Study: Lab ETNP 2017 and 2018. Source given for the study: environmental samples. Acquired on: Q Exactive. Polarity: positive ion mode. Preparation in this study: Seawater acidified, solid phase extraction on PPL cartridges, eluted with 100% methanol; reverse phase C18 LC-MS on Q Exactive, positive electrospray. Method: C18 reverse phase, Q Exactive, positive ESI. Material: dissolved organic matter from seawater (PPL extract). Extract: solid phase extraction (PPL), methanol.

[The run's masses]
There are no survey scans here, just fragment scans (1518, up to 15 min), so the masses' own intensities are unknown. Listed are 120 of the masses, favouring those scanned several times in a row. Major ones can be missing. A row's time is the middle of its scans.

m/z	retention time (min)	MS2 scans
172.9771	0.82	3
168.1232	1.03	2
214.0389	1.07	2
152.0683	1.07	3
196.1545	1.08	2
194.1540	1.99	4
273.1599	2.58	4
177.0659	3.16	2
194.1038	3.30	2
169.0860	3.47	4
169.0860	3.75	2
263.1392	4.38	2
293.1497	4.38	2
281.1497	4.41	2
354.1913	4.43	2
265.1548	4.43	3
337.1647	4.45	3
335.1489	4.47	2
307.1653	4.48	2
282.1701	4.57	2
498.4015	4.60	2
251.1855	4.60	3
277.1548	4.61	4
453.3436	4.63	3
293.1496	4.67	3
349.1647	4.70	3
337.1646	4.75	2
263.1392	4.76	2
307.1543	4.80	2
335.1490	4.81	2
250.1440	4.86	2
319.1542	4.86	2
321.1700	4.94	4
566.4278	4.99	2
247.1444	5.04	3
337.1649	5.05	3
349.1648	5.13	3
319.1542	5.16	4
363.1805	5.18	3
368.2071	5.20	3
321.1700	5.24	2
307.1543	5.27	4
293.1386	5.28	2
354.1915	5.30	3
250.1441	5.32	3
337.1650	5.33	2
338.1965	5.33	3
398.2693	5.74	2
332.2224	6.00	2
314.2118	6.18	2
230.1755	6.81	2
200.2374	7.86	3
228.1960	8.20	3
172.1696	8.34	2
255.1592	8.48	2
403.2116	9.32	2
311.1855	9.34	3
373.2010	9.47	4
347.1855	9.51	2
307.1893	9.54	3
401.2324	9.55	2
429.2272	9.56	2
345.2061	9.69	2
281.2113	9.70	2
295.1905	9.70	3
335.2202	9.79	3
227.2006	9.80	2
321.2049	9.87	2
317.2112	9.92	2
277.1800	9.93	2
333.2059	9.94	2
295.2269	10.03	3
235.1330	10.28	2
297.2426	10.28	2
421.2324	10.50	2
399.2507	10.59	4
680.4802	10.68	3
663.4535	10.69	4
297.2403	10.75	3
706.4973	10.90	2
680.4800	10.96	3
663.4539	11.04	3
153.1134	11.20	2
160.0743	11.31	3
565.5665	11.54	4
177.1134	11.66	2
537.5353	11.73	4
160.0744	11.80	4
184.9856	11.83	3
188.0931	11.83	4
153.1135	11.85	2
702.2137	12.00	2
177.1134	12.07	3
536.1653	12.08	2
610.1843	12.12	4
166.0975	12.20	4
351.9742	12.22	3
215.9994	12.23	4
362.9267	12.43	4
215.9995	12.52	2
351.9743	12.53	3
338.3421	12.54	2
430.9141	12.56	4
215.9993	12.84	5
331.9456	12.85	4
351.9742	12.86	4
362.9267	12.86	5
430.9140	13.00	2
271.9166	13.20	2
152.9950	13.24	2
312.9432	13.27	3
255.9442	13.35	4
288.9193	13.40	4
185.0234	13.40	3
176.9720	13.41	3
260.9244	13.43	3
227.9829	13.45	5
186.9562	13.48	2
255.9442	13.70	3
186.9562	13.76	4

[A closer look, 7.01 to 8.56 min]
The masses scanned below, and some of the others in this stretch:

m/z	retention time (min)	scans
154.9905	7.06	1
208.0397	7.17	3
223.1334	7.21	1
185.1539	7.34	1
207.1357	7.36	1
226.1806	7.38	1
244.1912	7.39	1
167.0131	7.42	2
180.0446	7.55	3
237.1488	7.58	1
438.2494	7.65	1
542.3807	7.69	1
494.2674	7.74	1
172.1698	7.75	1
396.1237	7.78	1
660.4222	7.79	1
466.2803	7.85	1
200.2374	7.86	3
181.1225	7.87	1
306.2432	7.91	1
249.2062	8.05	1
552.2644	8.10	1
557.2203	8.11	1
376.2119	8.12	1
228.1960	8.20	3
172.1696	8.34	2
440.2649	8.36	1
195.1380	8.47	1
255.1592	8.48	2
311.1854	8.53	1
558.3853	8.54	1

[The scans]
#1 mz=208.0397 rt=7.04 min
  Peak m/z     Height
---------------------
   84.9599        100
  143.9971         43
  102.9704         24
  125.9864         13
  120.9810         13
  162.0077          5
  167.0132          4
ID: Likely calcium adduct ion: CaC7H10N3O2+.

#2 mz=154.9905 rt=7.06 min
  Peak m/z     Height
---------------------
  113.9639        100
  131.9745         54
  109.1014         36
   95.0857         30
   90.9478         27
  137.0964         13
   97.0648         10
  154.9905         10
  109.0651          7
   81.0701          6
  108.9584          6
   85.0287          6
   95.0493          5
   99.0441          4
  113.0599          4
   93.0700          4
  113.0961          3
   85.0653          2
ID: Likely iron adduct ion: FeC4H7N2O+.

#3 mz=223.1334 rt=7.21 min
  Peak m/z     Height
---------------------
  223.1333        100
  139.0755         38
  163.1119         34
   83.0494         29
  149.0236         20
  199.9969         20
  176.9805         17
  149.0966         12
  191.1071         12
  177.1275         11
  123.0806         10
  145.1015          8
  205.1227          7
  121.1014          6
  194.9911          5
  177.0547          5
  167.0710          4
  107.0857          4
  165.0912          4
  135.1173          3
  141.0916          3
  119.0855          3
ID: Likely formula C13H18O3 ([M+H]+, ion C13H19O3+).
Assigned peaks: 83.0494 C5H7O+ (C8H12O2 lost) | 107.0857 C8H11+ (C5H8O3 lost) | 119.0855 C9H11+ (C4H8O3 lost) | 121.1014 C9H13+ (C4H6O3 lost) | 123.0806 C8H11O+ (C5H8O2 lost) | 135.1173 C10H15+ (C3H4O3 lost) | 139.0755 C8H11O2+ (C5H8O lost) | 141.0916 C8H13O2+ (C5H6O lost) | 145.1015 C11H13+ (C2H6O3 lost) | 149.0966 C10H13O+ (C3H6O2 lost) | 163.1119 C11H15O+ (C2H4O2 lost) | 165.0912 C10H13O2+ (C3H6O lost) | 167.0710 C9H11O3+ (C4H8 lost) | 177.1275 C12H17O+ (CH2O2 lost) | 191.1071 C12H15O2+ (CH4O lost) | 205.1227 C13H17O2+ (H2O lost) | 223.1333 precursor
Candidates for C13H18O3 [M+H]+, with the chance of each: C=C1C2CC(C(=O)C1(C)C(=O)OC)C2(C)C: 0.06 | CCC12CC(=O)CC1(C(=O)OC)CC=C2C: 0.06 | C=CC1C2CC(C)(C)CC(=O)C12C(=O)OC: 0.03 | other: 0.85

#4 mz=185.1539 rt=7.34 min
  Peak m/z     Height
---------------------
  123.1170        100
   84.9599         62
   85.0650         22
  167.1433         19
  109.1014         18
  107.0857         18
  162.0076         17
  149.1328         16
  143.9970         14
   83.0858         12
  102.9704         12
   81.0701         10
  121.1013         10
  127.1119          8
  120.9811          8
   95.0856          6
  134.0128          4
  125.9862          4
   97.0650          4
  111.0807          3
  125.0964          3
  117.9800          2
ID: Likely formula C11H20O2 ([M+H]+, ion C11H21O2+).
Assigned peaks: 81.0701 C6H9+ (C5H12O2 lost) | 83.0858 C6H11+ (C5H10O2 lost) | 85.0650 C5H9O+ (C6H12O lost) | 95.0856 C7H11+ (C4H10O2 lost) | 107.0857 C8H11+ | 109.1014 C8H13+ (C3H8O2 lost) | 121.1013 C9H13+ | 123.1170 C9H15+ (C2H6O2 lost) | 127.1119 C8H15O+ (C3H6O lost) | 149.1328 C11H17+ (2 H2O lost) | 167.1433 C11H19O+ (H2O lost)
Candidates for C11H20O2 [M+H]+, with the chance of each: delta-Undecalactone, CCCCCCC1CCCC(=O)O1: 0.06 | 1-(2-hydroxy-2,6,6-trimethylcyclohexyl)ethanone, CC(=O)C1C(C)(C)CCCC1(C)O: 0.05 | other: 0.89

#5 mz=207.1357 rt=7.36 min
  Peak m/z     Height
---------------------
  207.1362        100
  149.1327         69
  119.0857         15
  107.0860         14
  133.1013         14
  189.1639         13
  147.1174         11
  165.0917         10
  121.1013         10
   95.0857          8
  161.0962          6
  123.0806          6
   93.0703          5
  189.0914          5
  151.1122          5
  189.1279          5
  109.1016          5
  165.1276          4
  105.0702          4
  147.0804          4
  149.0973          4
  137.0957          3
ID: Appears at about the same time as scan 4, and together they fit one molecule, C11H20O2, as [M+H]+ there and [M+Na]+ here. From this scan alone: Low-mass fragments fit 165.1276 C11H17O+, 151.1122 C10H15O+, 133.1013 C10H13+, 109.1016 C8H13+, 95.0857 C7H11+. Candidate ion formulas, none certain: C11H20NaO2+ 0.13.

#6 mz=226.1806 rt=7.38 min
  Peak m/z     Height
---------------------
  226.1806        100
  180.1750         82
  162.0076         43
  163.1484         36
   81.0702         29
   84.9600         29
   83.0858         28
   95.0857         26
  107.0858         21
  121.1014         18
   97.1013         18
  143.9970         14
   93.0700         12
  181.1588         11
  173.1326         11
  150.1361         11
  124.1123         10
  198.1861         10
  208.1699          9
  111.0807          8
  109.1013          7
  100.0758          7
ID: Ion formula C13H24NO2+; adduct and structure open.
Assigned peaks: 81.0702 C6H9+ (C7H15NO2 lost) | 83.0858 C6H11+ (C7H13NO2 lost) | 93.0700 C7H9+ (C6H15NO2 lost) | 95.0857 C7H11+ (C6H13NO2 lost) | 97.1013 C7H13+ (C6H11NO2 lost) | 100.0758 C5H10NO+ (C8H14O lost) | 107.0858 C8H11+ (C5H13NO2 lost) | 109.1013 C8H13+ (C5H11NO2 lost) | 111.0807 C7H11O+ (C6H13NO lost) | 121.1014 C9H13+ (C4H11NO2 lost) | 124.1123 C8H14N+ (C5H10O2 lost) | 163.1484 C12H19+ (CH5NO2 lost) | 173.1326 C13H17+ (2 H2O + NH3 lost) | 180.1750 C12H22N+ (CH2O2 lost) | 181.1588 C12H21O+ (CH3NO lost) | 198.1861 C12H24NO+ (CO lost) | 208.1699 C13H22NO+ (H2O lost) | 226.1806 precursor
Candidates, with the chance of each: 13-amino-13-oxotridecanoic acid, NC(=O)CCCCCCCCCCCC(=O)O as [M+H-H2O]+ (in silico): 0.07 | 12-cyanododecanoic acid, N#CCCCCCCCCCCCC(=O)O as [M+H]+: 0.04 | other: 0.89

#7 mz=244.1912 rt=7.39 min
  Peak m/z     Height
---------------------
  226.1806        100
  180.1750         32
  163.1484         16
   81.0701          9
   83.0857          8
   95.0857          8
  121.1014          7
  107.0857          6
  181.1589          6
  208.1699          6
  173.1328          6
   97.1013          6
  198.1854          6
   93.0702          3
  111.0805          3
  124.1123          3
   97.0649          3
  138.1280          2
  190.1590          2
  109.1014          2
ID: Likely formula C13H25NO3 ([M+H]+, ion C13H26NO3+).
Assigned peaks: 81.0701 C6H9+ (C7H17NO3 lost) | 83.0857 C6H11+ (C7H15NO3 lost) | 95.0857 C7H11+ (C6H15NO3 lost) | 97.1013 C7H13+ (C6H13NO3 lost) | 107.0857 C8H11+ | 121.1014 C9H13+ | 163.1484 C12H19+ | 173.1328 C13H17+ | 180.1750 C12H22N+ (CH2O2 + H2O lost) | 181.1589 C12H21O+ (CH5NO2 lost) | 198.1854 C12H24NO+ (CH2O2 lost) | 208.1699 C13H22NO+ (2 H2O lost) | 226.1806 C13H24NO2+ (H2O lost)
Candidates for C13H25NO3 [M+H]+, with the chance of each: 13-amino-13-oxotridecanoic acid, NC(=O)CCCCCCCCCCCC(=O)O (in silico): 0.21 | other: 0.79

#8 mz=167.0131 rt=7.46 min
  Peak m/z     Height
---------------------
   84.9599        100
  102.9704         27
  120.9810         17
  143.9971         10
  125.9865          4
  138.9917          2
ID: Reads as inorganic or metal-containing ion.

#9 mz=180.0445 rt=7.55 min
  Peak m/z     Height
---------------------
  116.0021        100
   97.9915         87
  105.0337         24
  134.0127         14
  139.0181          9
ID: Likely calcium adduct ion: CaC6H10N3O+.

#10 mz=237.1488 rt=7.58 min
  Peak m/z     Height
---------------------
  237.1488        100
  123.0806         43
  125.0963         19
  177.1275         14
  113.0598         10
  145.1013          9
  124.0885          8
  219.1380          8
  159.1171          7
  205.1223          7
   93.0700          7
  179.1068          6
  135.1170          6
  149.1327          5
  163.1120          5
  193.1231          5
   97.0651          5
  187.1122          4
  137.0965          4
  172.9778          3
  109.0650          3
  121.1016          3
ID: Ion formula C14H21O3+; adduct and structure open.
Assigned peaks: 93.0700 C7H9+ (C7H12O3 lost) | 97.0651 C6H9O+ (C8H12O2 lost) | 109.0650 C7H9O+ (C7H12O2 lost) | 113.0598 C6H9O2+ (C8H12O lost) | 121.1016 C9H13+ (C5H8O3 lost) | 123.0806 C8H11O+ (C6H10O2 lost) | 125.0963 C8H13O+ (C6H8O2 lost) | 135.1170 C10H15+ (C4H6O3 lost) | 137.0965 C9H13O+ (C5H8O2 lost) | 145.1013 C11H13+ (C3H8O3 lost) | 149.1327 C11H17+ (C3H4O3 lost) | 159.1171 C12H15+ (C2H6O3 lost) | 163.1120 C11H15O+ (C3H6O2 lost) | 177.1275 C12H17O+ (C2H4O2 lost) | 179.1068 C11H15O2+ (C3H6O lost) | 187.1122 C13H15O+ | 193.1231 C12H17O2+ (C2H4O lost) | 205.1223 C13H17O2+ (CH4O lost) | 219.1380 C14H19O2+ (H2O lost) | 237.1488 precursor

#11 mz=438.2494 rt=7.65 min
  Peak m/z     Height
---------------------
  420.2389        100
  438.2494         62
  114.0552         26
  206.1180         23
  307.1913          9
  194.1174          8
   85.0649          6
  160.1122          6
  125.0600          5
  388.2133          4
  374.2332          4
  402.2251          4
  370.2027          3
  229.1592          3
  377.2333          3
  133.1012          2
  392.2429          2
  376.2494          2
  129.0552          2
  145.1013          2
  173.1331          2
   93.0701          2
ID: Ion formula C23H36NO7+; adduct and structure open.
Assigned peaks: 85.0649 C5H9O+ | 114.0552 C5H8NO2+ | 125.0600 C7H9O2+ | 160.1122 C11H14N+ | 194.1174 C11H16NO2+ | 206.1180 C12H16NO2+ | 307.1913 C18H27O4+ (C5H9NO3 lost) | 388.2133 C22H30NO5+ | 420.2389 C23H34NO6+ (H2O lost) | 438.2494 precursor

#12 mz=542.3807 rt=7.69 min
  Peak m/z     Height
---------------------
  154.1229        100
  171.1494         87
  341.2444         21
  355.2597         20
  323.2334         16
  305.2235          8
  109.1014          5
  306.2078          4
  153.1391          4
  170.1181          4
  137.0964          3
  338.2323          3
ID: Ion formula probably C28H52N3O7+.
Assigned peaks: 109.1014 C8H13+ | 154.1229 C9H16NO+ | 171.1494 C9H19N2O+ | 305.2235 C18H29N2O2+ | 323.2334 C18H31N2O3+ | 341.2444 C18H33N2O4+ | 355.2597 C19H35N2O4+ (C9H17NO3 lost)

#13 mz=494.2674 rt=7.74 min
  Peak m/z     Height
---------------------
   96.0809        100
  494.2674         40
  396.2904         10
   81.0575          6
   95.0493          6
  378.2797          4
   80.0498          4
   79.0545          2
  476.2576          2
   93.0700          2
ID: Losses from the precursor: H3PO4 to 396.2904. Candidate ion formulas, none certain: C26H41NO6P+ 0.81. Top candidate: [M+H]+ of C26H40NO6P. Assuming C26H41NO6P+: assigned ions: 396.2904 C26H38NO2+, 96.0809 C6H10N+, 95.0493 C6H7O+.

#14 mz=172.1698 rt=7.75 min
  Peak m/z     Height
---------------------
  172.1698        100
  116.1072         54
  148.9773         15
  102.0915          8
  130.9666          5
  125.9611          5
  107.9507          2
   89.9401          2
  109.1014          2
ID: Likely formula C10H21NO ([M+H]+, ion C10H22NO+).
Assigned peaks: 102.0915 C5H12NO+ (C5H10 lost) | 116.1072 C6H14NO+ (C4H8 lost) | 172.1698 precursor

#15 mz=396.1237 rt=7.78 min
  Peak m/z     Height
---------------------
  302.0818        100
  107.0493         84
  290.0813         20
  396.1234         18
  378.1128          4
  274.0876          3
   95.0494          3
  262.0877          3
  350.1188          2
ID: Candidate ion formulas, none certain: C25H18NO4+ 0.58; C22H19FNO5+ 0.34. Assuming C25H18NO4+: assigned ions: 378.1128 C25H16NO3+, 302.0818 C19H12NO3+, 290.0813 C18H12NO3+, 107.0493 C7H7O+.

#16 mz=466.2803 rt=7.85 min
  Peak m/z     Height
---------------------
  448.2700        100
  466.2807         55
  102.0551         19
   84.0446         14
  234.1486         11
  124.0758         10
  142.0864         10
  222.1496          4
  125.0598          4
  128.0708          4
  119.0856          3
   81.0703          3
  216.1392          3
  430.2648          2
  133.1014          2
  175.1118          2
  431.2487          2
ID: Ion formula C25H40NO7+; adduct and structure open.
Assigned peaks: 84.0446 C4H6NO+ | 102.0551 C4H8NO2+ | 124.0758 C7H10NO+ | 125.0598 C7H9O2+ | 142.0864 C7H12NO2+ | 222.1496 C13H20NO2+ | 234.1486 C14H20NO2+ | 448.2700 C25H38NO6+ (H2O lost) | 466.2807 precursor

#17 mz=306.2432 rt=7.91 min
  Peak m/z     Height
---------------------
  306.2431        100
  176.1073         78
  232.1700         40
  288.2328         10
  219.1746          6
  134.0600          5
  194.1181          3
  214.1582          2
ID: Ion formula C19H32NO2+; adduct and structure open.
Assigned peaks: 134.0600 C8H8NO+ (C11H24O lost) | 176.1073 C11H14NO+ (C8H18O lost) | 219.1746 C15H23O+ (C4H9NO lost) | 232.1700 C15H22NO+ (C4H10O lost) | 288.2328 C19H30NO+ (H2O lost) | 306.2431 precursor

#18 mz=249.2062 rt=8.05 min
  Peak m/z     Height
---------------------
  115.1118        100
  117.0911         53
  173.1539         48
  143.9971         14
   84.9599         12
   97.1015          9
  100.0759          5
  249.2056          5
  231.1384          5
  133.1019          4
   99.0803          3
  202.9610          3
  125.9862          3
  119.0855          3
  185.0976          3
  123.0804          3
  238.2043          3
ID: Likely formula C13H28O4 ([M+H]+, ion C13H29O4+). Likely class: Organooxygen compounds.
Assigned peaks: 97.1015 C7H13+ | 115.1118 C7H15O+ (C6H14O3 lost) | 117.0911 C6H13O2+ (C7H16O2 lost) | 173.1539 C10H21O2+ (C3H8O2 lost) | 249.2056 precursor

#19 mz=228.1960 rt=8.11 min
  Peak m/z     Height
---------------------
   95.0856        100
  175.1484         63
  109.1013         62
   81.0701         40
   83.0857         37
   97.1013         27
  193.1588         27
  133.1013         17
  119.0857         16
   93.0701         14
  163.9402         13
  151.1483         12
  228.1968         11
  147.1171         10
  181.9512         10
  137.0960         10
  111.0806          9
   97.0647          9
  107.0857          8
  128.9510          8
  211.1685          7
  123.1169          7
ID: Ion formula C13H26NO2+; adduct and structure open. Likely class: Fatty Acyls.
Assigned peaks: 81.0701 C6H9+ (C7H17NO2 lost) | 83.0857 C6H11+ (C7H15NO2 lost) | 93.0701 C7H9+ | 95.0856 C7H11+ (C6H15NO2 lost) | 97.0647 C6H9O+ (C7H17NO lost) | 97.1013 C7H13+ (C6H13NO2 lost) | 107.0857 C8H11+ | 109.1013 C8H13+ (C5H13NO2 lost) | 111.0806 C7H11O+ (C6H15NO lost) | 119.0857 C9H11+ | 123.1169 C9H15+ (C4H11NO2 lost) | 133.1013 C10H13+ | 147.1171 C11H15+ | 151.1483 C11H19+ (C2H7NO2 lost) | 175.1484 C13H19+ (2 H2O + NH3 lost) | 193.1588 C13H21O+ (H2O + NH3 lost) | 228.1968 precursor

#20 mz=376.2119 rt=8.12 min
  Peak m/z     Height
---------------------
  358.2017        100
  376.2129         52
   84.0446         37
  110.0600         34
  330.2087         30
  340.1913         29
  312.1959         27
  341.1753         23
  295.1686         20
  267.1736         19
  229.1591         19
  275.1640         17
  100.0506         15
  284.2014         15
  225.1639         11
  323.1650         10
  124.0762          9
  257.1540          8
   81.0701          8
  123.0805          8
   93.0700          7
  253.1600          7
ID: Ion formula C21H30NO5+; adduct and structure open.
Assigned peaks: 81.0701 C6H9+ | 84.0446 C4H6NO+ | 93.0700 C7H9+ | 110.0600 C6H8NO+ | 123.0805 C8H11O+ | 124.0762 C7H10NO+ | 225.1639 C17H21+ (C4H9NO5 lost) | 229.1591 C16H21O+ (C5H9NO4 lost) | 257.1540 C17H21O2+ (C4H9NO3 lost) | 267.1736 C19H23O+ (C2H7NO4 lost) | 275.1640 C17H23O3+ (C4H7NO2 lost) | 284.2014 C19H26NO+ (C2H4O4 lost) | 295.1686 C20H23O2+ | 312.1959 C20H26NO2+ (CH2O2 + H2O lost) | 323.1650 C21H23O3+ (2 H2O + NH3 lost) | 340.1913 C21H26NO3+ (2 H2O lost) | 341.1753 C21H25O4+ (H2O + NH3 lost) | 358.2017 C21H28NO4+ (H2O lost) | 376.2129 precursor

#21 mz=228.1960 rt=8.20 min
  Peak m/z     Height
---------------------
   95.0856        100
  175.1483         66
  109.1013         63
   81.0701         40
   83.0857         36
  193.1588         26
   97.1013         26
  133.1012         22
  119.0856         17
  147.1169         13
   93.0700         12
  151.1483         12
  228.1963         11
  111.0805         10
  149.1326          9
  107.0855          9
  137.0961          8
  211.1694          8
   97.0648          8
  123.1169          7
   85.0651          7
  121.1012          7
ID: Ion formula C13H26NO2+; adduct and structure open. Likely class: Fatty Acyls.
Assigned peaks: 81.0701 C6H9+ (C7H17NO2 lost) | 83.0857 C6H11+ (C7H15NO2 lost) | 85.0651 C5H9O+ (C8H17NO lost) | 93.0700 C7H9+ | 95.0856 C7H11+ (C6H15NO2 lost) | 97.0648 C6H9O+ (C7H17NO lost) | 97.1013 C7H13+ (C6H13NO2 lost) | 107.0855 C8H11+ | 109.1013 C8H13+ (C5H13NO2 lost) | 111.0805 C7H11O+ (C6H15NO lost) | 119.0856 C9H11+ | 121.1012 C9H13+ | 123.1169 C9H15+ (C4H11NO2 lost) | 133.1012 C10H13+ | 147.1169 C11H15+ | 149.1326 C11H17+ | 151.1483 C11H19+ (C2H7NO2 lost) | 175.1483 C13H19+ (2 H2O + NH3 lost) | 193.1588 C13H21O+ (H2O + NH3 lost) | 211.1694 C13H23O2+ (NH3 lost) | 228.1963 precursor

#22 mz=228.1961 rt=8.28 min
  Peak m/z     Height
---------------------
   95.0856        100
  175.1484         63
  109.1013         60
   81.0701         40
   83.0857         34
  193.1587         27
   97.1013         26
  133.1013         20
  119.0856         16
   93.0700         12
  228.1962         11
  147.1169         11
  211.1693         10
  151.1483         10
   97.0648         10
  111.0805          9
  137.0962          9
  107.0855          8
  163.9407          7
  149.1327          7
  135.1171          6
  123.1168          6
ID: Ion formula C13H26NO2+; adduct and structure open.
Assigned peaks: 81.0701 C6H9+ (C7H17NO2 lost) | 83.0857 C6H11+ (C7H15NO2 lost) | 93.0700 C7H9+ | 95.0856 C7H11+ (C6H15NO2 lost) | 97.0648 C6H9O+ (C7H17NO lost) | 97.1013 C7H13+ (C6H13NO2 lost) | 107.0855 C8H11+ | 109.1013 C8H13+ (C5H13NO2 lost) | 111.0805 C7H11O+ (C6H15NO lost) | 119.0856 C9H11+ | 123.1168 C9H15+ (C4H11NO2 lost) | 133.1013 C10H13+ | 135.1171 C10H15+ | 147.1169 C11H15+ | 149.1327 C11H17+ | 151.1483 C11H19+ (C2H7NO2 lost) | 175.1484 C13H19+ (2 H2O + NH3 lost) | 193.1587 C13H21O+ (H2O + NH3 lost) | 211.1693 C13H23O2+ (NH3 lost) | 228.1962 precursor

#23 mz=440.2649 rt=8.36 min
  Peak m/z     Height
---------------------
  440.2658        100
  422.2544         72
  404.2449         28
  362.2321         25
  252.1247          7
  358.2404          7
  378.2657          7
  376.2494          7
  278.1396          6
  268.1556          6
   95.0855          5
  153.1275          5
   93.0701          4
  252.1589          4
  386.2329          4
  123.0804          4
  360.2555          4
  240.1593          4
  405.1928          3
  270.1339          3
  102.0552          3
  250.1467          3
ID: Formula only (level 4): ion C23H38NO7+; adduct uncertain.
Assigned peaks: 93.0701 C7H9+ | 95.0855 C7H11+ | 102.0552 C4H8NO2+ | 123.0804 C8H11O+ | 153.1275 C10H17O+ | 240.1593 C13H22NO3+ | 252.1589 C14H22NO3+ (C9H16O4 lost) | 268.1556 C14H22NO4+ (C9H16O3 lost) | 270.1339 C13H20NO5+ (C10H18O2 lost) | 278.1396 C15H20NO4+ (C8H18O3 lost) | 362.2321 C21H32NO4+ (C2H6O3 lost) | 376.2494 C22H34NO4+ (CH2O2 + H2O lost) | 378.2657 C22H36NO4+ (CH2O3 lost) | 386.2329 C23H32NO4+ (3 H2O lost) | 404.2449 C23H34NO5+ (2 H2O lost) | 422.2544 C23H36NO6+ (H2O lost) | 440.2658 precursor

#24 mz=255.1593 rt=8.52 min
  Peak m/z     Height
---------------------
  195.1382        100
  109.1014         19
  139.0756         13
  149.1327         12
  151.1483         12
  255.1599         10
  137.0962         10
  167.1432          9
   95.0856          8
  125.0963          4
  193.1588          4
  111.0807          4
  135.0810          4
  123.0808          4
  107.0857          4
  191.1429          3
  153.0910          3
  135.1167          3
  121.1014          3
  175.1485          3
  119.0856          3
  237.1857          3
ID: Ion formula C14H23O4+; adduct and structure open.
Assigned peaks: 95.0856 C7H11+ (C7H12O4 lost) | 109.1014 C8H13+ (C6H10O4 lost) | 125.0963 C8H13O+ (C6H10O3 lost) | 137.0962 C9H13O+ (C5H10O3 lost) | 139.0756 C8H11O2+ (C6H12O2 lost) | 149.1327 C11H17+ (C3H6O4 lost) | 151.1483 C11H19+ (C3H4O4 lost) | 167.1432 C11H19O+ (C3H4O3 lost) | 195.1382 C12H19O2+ (C2H4O2 lost) | 255.1599 precursor

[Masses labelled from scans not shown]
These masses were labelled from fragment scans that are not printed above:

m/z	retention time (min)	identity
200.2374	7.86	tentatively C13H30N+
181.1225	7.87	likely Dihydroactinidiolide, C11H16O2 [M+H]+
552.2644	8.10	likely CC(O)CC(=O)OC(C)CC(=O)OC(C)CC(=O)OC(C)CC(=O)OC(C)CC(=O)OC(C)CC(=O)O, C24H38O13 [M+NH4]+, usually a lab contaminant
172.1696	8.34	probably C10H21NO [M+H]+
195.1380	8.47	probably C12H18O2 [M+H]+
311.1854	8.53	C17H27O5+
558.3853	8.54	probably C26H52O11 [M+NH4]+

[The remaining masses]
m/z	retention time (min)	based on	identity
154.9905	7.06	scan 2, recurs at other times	probably an iron adduct ion (perhaps background, or a peak's tail)
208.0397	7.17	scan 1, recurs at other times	probably a calcium adduct ion (perhaps background, or a peak's tail)
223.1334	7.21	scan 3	probably C13H18O3 [M+H]+
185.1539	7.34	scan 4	probably C11H20O2 [M+H]+
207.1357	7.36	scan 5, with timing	probably [M+Na]+ of the molecule that gives 185.1539 (C11H20O2)
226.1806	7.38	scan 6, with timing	probably [M+H-H2O]+ of the molecule that gives 244.1912 (C13H25NO3)
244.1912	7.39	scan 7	probably C13H25NO3 [M+H]+
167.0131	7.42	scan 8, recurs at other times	probably an inorganic or metal-containing ion (perhaps background, or a peak's tail)
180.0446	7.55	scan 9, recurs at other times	probably a calcium adduct ion (perhaps background, or a peak's tail)
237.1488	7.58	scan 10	C14H21O3+
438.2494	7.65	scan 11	C23H36NO7+
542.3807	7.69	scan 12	tentatively C28H52N3O7+
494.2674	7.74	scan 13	unknown
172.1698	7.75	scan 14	probably C10H21NO [M+H]+
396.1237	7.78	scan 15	unknown
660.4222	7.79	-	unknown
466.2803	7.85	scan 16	C25H40NO7+
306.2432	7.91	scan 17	C19H32NO2+
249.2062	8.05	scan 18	probably C13H28O4 [M+H]+
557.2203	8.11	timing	probably [M+Na]+ of the molecule that gives 552.2644 (C24H38O13), usually a lab contaminant
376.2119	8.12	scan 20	C21H30NO5+
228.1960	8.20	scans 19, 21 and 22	C13H26NO2+
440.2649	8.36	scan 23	C23H38NO7+
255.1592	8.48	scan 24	C14H23O4+

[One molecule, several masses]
- At 7.34 min, 2 masses probably come from one molecule, C11H20O2: 185.1539 [M+H]+ and 207.1357 [M+Na]+.
- At 7.39 min, 2 masses probably come from one molecule, C13H25NO3: 244.1912 [M+H]+ and 226.1806 [M+H-H2O]+.
- At 8.10 min, 2 masses probably come from one molecule, likely CC(O)CC(=O)OC(C)CC(=O)OC(C)CC(=O)OC(C)CC(=O)OC(C)CC(=O)OC(C)CC(=O)O (C24H38O13), usually a lab contaminant: 552.2644 [M+NH4]+ and 557.2203 [M+Na]+.